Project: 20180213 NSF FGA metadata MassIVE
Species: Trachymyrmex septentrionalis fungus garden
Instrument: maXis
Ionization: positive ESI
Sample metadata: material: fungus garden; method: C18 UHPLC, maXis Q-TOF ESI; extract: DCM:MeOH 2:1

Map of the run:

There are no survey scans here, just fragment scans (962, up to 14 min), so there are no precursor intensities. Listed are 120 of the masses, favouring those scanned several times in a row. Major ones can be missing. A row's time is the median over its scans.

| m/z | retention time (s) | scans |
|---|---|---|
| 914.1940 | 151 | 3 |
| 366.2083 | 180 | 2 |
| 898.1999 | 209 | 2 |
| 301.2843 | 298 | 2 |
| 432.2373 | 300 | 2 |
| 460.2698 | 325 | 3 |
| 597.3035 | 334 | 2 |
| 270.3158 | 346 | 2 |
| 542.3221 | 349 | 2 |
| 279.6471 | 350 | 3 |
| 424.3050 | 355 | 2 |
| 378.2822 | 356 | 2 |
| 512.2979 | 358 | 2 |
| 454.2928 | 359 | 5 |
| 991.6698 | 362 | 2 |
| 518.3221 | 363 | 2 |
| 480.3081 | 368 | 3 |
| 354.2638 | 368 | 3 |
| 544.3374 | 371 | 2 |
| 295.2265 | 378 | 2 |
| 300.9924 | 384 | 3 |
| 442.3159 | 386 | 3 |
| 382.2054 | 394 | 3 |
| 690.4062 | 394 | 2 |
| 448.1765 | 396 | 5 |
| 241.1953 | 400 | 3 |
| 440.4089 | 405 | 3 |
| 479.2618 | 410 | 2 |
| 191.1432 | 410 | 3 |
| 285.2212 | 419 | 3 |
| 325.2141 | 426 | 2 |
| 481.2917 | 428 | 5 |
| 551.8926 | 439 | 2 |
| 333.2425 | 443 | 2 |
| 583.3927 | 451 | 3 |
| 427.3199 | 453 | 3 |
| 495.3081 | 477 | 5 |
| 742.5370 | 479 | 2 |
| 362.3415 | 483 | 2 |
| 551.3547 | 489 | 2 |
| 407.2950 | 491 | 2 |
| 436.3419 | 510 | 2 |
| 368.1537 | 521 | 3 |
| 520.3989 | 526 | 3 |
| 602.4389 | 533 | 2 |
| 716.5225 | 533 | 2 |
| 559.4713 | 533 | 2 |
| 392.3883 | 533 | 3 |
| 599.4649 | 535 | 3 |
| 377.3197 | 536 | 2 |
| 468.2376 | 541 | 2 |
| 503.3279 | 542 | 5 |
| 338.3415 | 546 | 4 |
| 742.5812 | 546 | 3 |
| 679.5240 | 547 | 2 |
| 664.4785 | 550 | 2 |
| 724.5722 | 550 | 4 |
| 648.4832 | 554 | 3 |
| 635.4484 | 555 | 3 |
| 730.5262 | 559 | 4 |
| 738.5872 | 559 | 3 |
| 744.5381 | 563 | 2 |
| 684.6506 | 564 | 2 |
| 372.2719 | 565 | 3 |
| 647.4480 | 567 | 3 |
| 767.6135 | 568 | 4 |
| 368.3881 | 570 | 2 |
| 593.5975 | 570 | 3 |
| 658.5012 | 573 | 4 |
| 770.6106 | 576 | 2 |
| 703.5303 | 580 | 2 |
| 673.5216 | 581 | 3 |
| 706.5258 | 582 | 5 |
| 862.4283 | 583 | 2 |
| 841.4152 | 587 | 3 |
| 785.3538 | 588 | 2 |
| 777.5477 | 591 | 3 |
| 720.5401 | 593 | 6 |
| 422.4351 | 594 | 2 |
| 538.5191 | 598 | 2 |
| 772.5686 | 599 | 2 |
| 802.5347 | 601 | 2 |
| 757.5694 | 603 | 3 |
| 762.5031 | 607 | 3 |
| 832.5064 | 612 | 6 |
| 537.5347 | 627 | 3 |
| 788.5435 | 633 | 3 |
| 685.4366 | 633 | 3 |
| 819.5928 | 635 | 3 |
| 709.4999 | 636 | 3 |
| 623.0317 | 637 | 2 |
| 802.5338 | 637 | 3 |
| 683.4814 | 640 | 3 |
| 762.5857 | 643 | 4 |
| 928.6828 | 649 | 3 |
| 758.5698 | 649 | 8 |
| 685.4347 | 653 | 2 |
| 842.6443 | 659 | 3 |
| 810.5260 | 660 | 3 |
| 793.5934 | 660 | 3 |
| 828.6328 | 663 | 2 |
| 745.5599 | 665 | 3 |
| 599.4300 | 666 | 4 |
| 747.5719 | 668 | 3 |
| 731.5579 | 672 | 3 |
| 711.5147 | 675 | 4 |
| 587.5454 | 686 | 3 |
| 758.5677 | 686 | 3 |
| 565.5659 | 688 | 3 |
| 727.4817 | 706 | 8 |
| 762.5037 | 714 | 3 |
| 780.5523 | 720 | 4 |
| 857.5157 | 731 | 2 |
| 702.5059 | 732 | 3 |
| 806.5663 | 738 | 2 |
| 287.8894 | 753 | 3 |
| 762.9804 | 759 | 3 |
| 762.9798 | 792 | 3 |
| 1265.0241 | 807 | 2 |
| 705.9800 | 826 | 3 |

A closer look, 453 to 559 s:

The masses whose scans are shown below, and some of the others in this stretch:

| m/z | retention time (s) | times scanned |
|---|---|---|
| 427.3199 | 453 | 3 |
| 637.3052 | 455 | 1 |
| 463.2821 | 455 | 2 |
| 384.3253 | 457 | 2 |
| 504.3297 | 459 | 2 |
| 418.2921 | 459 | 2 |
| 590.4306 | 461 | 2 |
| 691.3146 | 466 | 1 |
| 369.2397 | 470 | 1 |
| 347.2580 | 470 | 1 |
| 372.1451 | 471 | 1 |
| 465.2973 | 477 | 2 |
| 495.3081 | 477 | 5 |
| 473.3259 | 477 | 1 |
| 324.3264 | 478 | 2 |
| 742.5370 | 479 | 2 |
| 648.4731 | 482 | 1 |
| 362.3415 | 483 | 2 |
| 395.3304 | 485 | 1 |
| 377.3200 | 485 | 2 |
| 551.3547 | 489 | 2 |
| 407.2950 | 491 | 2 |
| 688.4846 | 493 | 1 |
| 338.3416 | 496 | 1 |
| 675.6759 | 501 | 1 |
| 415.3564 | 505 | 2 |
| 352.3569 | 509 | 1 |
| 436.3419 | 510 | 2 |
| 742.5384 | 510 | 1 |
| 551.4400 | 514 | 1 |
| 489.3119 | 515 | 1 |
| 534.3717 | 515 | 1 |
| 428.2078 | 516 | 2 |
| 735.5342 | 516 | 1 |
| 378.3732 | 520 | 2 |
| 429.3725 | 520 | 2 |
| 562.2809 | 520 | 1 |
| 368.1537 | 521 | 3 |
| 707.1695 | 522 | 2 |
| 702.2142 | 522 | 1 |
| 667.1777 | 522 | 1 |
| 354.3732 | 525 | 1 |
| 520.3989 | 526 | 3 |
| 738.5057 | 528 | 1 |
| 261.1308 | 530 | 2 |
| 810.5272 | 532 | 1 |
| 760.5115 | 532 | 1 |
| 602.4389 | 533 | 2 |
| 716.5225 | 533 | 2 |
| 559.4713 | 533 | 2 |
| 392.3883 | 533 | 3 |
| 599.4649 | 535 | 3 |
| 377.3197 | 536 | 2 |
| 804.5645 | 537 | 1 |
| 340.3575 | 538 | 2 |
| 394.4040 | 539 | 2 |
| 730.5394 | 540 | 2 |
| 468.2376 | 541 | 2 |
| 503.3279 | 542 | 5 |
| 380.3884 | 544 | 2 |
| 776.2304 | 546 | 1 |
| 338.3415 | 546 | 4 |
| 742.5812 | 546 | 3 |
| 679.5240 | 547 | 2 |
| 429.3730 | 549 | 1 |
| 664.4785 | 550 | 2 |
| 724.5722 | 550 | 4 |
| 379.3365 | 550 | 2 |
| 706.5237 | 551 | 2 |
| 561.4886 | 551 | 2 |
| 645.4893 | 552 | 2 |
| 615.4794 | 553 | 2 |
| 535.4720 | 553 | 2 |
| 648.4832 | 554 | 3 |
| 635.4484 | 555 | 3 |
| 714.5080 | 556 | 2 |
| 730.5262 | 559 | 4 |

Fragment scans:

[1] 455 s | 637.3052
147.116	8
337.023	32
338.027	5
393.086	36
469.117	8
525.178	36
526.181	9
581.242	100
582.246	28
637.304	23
Ion formula probably C33H51O8P2+.
Candidates for C33H50O8P2 [M+H]+, with the chance of each: CC(C)(C)c1ccc(OP2(=O)OCC3(CO2)COP(=O)(Oc2ccc(C(C)(C)C)cc2C(C)(C)C)OC3)c(C(C)(C)C)c1 (47%); none of these (53%)
Peak assignments: 147.116: C11H15+; 393.086: C15H23O8P2+; 469.117: C21H27O8P2+; 525.178: C25H35O8P2+; 581.242: C29H43O8P2+ (loss of C4H8); 637.304: C33H51O8P2+ (precursor)

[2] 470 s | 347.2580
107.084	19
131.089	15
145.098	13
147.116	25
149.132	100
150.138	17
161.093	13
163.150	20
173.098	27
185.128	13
Ion formula C22H35O3+; adduct and structure open.
Peak assignments: 107.084: C8H11+; 147.116: C11H15+; 149.132: C11H17+

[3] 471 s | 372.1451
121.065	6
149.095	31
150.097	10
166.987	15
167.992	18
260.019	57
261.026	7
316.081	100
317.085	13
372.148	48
C21H26NOS2+; most likely C21H25NOS2 as [M+H]+. No structure assigned. Likely class: Benzothiazoles.
Candidates for C21H25NOS2 [M+H]+, with the chance of each: CC(C)(C)c1cc(Sc2nc3ccccc3s2)cc(C(C)(C)C)c1O (in silico) (10%); CC(C)(C)c1cc(Sc2nc3ccccc3s2)c(O)c(C(C)(C)C)c1 (in silico) (6%); none of these (84%)
Peak assignments: 121.065: C8H9O+; 149.095: C10H13O+; 167.992: C7H6NS2+; 260.019: C13H10NOS2+; 316.081: C17H18NOS2+ (loss of C4H8); 372.148: C21H26NOS2+ (precursor)

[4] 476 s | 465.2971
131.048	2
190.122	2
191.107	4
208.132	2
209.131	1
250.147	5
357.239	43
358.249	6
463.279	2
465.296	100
Ion formula probably C28H42NaO4+.
Peak assignments: 191.107: C12H15O2+; 465.296: C28H42NaO4+ (precursor)

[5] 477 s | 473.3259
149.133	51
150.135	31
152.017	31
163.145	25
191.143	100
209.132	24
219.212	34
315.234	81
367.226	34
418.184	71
Ion formula probably C29H45O5+. Another ion of the same compound would help confirm this. Some main peaks are unassigned, so the spectrum may be mixed.

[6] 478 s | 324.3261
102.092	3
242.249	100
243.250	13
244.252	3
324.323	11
C21H42NO+; most likely C21H41NO as [M+H]+. No structure assigned.
Candidates for C21H41NO [M+H]+, with the chance of each: CCCCCCCCCCCCCCC(=O)NC1CCCCC1 (in silico) (23%); none of these (77%)
Peak assignments: 242.249: C15H32NO+ (loss of C6H10); 324.323: C21H42NO+ (precursor)

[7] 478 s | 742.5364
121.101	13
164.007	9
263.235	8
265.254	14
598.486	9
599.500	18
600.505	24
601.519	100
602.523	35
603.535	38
PE 36:3, C41H76NO8P, [M+H]+; phosphatidylethanolamine by its class-specific fragments.
Peak assignments: 121.101: C9H13+; 263.235: C18H31O+; 599.500: C39H67O4+; 600.505: C35H71NO4P+; 601.519: C39H69O4+; 603.535: C39H71O4+

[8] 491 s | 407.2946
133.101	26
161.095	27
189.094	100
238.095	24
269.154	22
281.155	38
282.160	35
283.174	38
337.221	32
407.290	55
Low-mass fragments fit 133.101 C10H13+.

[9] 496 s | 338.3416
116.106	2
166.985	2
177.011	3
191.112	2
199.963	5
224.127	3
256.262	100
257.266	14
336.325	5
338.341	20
Tentatively N-cyclohexylhexadecanamide, CCCCCCCCCCCCCCCC(=O)NC1CCCCC1 or a related isomer (C22H43NO, [M+H]+). A better scan would help confirm this.
Peak assignments: 256.262: C16H34NO+ (loss of C6H10); 338.341: C22H44NO+ (precursor)

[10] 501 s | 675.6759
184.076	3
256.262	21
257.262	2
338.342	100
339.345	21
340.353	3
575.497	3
Elutes with scan 9, and together they fit one molecule, C22H43NO, as [M+H]+ there and [2M+H]+ here. The ion is then C44H87N2O2+.
Peak assignments: 256.262: C16H34NO+; 338.342: C22H44NO+

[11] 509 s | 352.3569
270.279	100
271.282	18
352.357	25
C23H46NO+; most likely C23H45NO as [M+H]+. No structure assigned.
Candidates for C23H45NO [M+H]+, with the chance of each: N-cyclohexylheptadecanamide, CCCCCCCCCCCCCCCCC(=O)NC1CCCCC1 (25%); CCCCCCCCCCCCCCCC(=O)N(C)C1CCCCC1 (in silico) (4%); none of these (71%)
Peak assignments: 270.279: C17H36NO+ (loss of C6H10); 352.357: C23H46NO+ (precursor)

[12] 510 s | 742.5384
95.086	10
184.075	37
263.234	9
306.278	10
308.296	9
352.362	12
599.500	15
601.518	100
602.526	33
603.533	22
Ion formula C41H77NO8P+; adduct and structure open. Likely class: Glycerophospholipids.
Peak assignments: 95.086: C7H11+; 184.075: C12H10NO+; 306.278: C20H36NO+; 308.296: C20H38NO+; 599.500: C39H67O4+; 601.518: C39H69O4+; 602.526: C35H73NO4P+; 603.533: C39H71O4+

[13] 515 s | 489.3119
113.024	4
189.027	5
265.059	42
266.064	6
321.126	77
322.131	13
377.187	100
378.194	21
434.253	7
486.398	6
C29H46O4P+; most likely C29H45O4P as [M+H]+. No structure assigned. Likely class: Organic phosphoric acids and derivatives.
Peak assignments: 321.126: C17H22O4P+; 377.187: C21H30O4P+

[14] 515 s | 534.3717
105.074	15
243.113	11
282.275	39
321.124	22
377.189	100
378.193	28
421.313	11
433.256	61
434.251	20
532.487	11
Unassigned.

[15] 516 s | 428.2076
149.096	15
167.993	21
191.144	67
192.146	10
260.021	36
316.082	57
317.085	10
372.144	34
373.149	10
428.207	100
C25H34NOS2+; most likely C25H33NOS2 as [M+H]+. No structure assigned. Likely class: Benzothiazoles.
Peak assignments: 149.096: C10H13O+; 167.993: C7H6NS2+; 191.144: C13H19O+; 260.021: C13H10NOS2+; 316.082: C17H18NOS2+; 372.144: C21H26NOS2+ (loss of C4H8); 428.207: C25H34NOS2+ (precursor)

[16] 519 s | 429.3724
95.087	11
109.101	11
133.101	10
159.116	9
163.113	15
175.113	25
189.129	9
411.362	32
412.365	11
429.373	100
Ion formula C29H49O2+; adduct and structure open.
Peak assignments: 109.101: C8H13+; 133.101: C10H13+; 159.116: C12H15+; 163.113: C11H15O+; 175.113: C12H15O+; 411.362: C29H47O+ (loss of H2O); 429.373: C29H49O2+ (precursor)

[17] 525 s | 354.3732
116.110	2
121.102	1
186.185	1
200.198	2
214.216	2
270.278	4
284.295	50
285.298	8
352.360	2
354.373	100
C23H48NO+; most likely C23H47NO as [M+H]+. No structure assigned.
Peak assignments: 270.278: C17H36NO+ (loss of C6H12); 284.295: C18H38NO+ (loss of C5H10); 354.373: C23H48NO+ (precursor)

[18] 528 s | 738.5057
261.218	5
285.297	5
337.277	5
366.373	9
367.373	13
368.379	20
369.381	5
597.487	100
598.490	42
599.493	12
phosphatidylethanolamine; PE 36:5; C41H72NO8P; [M+H]+. Only the total of carbons and double bonds is known.
Peak assignments: 366.373: C24H48NO+; 597.487: C39H65O4+

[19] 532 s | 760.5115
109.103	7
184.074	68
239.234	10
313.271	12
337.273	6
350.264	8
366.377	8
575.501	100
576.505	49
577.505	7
phosphatidylserine; PS 34:2; C40H74NO10P; [M+H]+.
Peak assignments: 313.271: C19H37O3+; 337.273: C21H37O3+; 575.501: C37H67O4+

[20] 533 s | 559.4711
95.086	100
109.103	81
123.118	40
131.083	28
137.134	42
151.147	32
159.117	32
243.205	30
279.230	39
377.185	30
Ion formula probably C36H63O4+.

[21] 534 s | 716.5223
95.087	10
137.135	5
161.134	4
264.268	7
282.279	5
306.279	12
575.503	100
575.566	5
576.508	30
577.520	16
Lipid: PE 34:2 (C39H74NO8P, [M+H]+).
Peak assignments: 264.268: C18H34N+; 282.279: C18H36NO+; 306.279: C20H36NO+; 575.503: C37H67O4+; 577.520: C37H69O4+

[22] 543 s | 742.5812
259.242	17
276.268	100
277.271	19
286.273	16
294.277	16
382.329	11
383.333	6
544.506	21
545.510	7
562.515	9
[M+H]+ of HexCer 36:2;O3, C42H79NO9.
Peak assignments: 259.242: C19H31+; 276.268: C19H34N+; 286.273: C17H36NO2+; 294.277: C19H36NO+; 382.329: C23H44NO3+; 383.333: C27H43O+; 544.506: C36H66NO2+; 562.515: C36H68NO3+

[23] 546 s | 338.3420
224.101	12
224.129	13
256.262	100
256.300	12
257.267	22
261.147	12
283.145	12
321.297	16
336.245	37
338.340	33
Ion formula probably C22H44NO+.

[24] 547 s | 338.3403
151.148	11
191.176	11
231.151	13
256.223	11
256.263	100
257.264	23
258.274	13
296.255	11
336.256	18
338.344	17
Ion formula C22H44NO+; adduct and structure open. A better scan would help confirm this.

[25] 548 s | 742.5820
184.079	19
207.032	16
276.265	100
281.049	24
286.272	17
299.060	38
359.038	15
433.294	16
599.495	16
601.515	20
No annotation.

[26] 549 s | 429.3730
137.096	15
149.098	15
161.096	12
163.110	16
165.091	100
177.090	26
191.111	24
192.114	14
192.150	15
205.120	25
Ion formula C29H49O2+; adduct and structure open.
Peak assignments: 137.096: C9H13O+; 161.096: C11H13O+; 163.110: C11H15O+; 165.091: C10H13O2+; 177.090: C11H13O2+; 205.120: C13H17O2+

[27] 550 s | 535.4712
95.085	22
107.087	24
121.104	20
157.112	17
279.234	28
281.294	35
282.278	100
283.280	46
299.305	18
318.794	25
Not annotated.

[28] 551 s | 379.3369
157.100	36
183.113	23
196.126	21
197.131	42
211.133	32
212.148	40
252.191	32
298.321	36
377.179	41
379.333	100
Ion formula probably C28H43+. A better scan would help confirm this. Some main peaks are unassigned, so the spectrum may be mixed.

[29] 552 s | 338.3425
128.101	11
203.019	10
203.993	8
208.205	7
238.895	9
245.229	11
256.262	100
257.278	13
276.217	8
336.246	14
[M+H]+ of C22H43NO; probably N-cyclohexylhexadecanamide, CCCCCCCCCCCCCCCC(=O)NC1CCCCC1 or a near isomer. A better scan would help confirm this.
Peak assignments: 208.205: C14H26N+; 256.262: C16H34NO+ (loss of C6H10)

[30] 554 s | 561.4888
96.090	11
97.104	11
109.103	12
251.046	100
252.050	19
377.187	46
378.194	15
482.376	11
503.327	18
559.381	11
Unassigned.

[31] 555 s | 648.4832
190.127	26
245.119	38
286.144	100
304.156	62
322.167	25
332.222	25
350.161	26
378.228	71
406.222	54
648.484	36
Candidate ion formulas, none certain: C35H70NO7S+, score 0.28.

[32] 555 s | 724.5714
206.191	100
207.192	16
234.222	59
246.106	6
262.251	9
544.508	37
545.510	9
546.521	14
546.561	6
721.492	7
Probably HexCer 36:3;O2, C42H77NO8, as [M+H]+.
Peak assignments: 206.191: C14H24N+; 234.222: C16H28N+; 262.251: C18H32N+; 544.508: C36H66NO2+; 546.521: C36H68NO2+; 546.561: C37H72NO+

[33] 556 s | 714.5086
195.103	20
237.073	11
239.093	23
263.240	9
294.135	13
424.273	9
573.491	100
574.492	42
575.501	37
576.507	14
Fragments are those of a phosphatidylethanolamine. Mass fits PE 34:3, C39H72NO8P, as [M+H]+.
Peak assignments: 294.135: C15H20NO5+; 573.491: C37H65O4+; 575.501: C37H67O4+

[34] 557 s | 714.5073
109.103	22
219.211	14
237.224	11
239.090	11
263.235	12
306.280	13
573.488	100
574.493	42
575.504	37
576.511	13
PE 34:3, C39H72NO8P, [M+H]+; phosphatidylethanolamine by its class-specific fragments.
Peak assignments: 219.211: C16H27+; 239.090: C12H15O5+; 263.235: C18H31O+; 306.280: C20H36NO+; 573.488: C37H65O4+; 575.504: C37H67O4+

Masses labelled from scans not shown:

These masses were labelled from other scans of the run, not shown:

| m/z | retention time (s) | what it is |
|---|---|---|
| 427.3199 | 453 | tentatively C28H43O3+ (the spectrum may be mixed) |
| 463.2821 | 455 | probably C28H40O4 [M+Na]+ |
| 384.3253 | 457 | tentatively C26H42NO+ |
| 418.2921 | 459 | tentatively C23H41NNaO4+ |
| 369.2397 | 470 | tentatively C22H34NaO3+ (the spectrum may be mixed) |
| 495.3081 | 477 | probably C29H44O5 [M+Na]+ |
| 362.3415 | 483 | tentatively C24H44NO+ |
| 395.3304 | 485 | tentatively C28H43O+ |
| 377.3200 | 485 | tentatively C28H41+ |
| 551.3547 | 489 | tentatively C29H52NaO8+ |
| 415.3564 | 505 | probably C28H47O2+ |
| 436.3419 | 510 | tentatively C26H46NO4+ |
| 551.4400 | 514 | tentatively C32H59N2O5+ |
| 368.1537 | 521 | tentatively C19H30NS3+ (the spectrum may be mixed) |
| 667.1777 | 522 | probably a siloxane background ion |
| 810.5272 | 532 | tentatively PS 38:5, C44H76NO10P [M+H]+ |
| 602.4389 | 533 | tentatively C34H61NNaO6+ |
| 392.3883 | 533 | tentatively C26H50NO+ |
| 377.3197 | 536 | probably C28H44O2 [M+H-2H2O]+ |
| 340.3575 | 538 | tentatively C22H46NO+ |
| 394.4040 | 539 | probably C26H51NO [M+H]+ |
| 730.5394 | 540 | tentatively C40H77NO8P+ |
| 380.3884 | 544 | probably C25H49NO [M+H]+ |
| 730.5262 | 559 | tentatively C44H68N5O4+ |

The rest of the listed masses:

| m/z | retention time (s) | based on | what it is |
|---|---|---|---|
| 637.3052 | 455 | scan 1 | tentatively C33H51O8P2+ |
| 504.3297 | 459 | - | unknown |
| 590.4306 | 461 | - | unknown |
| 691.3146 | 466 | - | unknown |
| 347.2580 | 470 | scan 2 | C22H35O3+ |
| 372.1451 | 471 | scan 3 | probably C21H25NOS2 [M+H]+ |
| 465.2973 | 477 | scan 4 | tentatively C28H42NaO4+ |
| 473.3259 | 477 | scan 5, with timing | probably [M+H]+ of the molecule that gives 495.3081 (C29H44O5) |
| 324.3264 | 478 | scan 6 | probably C21H41NO [M+H]+ |
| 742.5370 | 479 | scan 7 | PE 36:3, C41H76NO8P [M+H]+ |
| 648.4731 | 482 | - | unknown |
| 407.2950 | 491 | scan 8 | unknown |
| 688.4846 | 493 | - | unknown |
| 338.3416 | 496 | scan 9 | tentatively N-cyclohexylhexadecanamide or an isomer, C22H43NO [M+H]+, usually a lab contaminant |
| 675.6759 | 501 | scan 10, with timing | probably [2M+H]+ of the molecule that gives 338.3416 (tentatively N-cyclohexylhexadecanamide or an isomer), usually a lab contaminant |
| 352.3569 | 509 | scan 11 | probably C23H45NO [M+H]+ |
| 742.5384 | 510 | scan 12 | C41H77NO8P+ |
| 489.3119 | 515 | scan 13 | probably C29H45O4P [M+H]+ |
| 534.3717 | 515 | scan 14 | unknown |
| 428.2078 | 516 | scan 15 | probably C25H33NOS2 [M+H]+ |
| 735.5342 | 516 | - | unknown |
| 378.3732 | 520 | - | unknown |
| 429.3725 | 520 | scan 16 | C29H49O2+ |
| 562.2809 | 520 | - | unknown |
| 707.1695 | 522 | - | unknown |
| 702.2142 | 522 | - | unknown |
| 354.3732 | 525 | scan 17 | probably C23H47NO [M+H]+ |
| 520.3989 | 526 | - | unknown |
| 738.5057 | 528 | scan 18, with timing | PE 36:5, C41H72NO8P [M+H]+, though it may just be [M+Na]+ of the molecule that gives 716.5225 (PE 34:2) |
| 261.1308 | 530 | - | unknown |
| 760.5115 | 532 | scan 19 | PS 34:2, C40H74NO10P [M+H]+ |
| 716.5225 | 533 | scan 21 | PE 34:2, C39H74NO8P [M+H]+ |
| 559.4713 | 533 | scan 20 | tentatively C36H63O4+ |
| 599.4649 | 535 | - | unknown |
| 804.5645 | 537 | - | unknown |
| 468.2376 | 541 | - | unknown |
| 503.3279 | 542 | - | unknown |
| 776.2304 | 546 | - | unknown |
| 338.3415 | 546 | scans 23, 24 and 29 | likely N-cyclohexylhexadecanamide or an isomer, C22H43NO [M+H]+, usually a lab contaminant |
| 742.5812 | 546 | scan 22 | HexCer 36:2;O3, C42H79NO9 [M+H]+ |
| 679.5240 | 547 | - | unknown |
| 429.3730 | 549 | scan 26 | C29H49O2+ |
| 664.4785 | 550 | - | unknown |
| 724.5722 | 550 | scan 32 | likely HexCer 36:3;O2, C42H77NO8 [M+H]+ |
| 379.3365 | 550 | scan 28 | tentatively C28H43+ (the spectrum may be mixed) |
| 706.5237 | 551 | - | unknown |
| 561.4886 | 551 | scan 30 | unknown |
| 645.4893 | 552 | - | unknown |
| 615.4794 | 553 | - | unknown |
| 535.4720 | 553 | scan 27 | unknown |
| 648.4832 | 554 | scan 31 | unknown |
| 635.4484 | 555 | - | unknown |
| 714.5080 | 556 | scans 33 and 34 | PE 34:3, C39H72NO8P [M+H]+ |

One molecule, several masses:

- At 477 s, 2 masses probably come from one molecule, C29H44O5: 495.3081 [M+Na]+ and 473.3259 [M+H]+.
- At 496 s, 2 masses probably come from one molecule, tentatively N-cyclohexylhexadecanamide or an isomer (C22H43NO), usually a lab contaminant: 338.3416 [M+H]+ and 675.6759 [2M+H]+.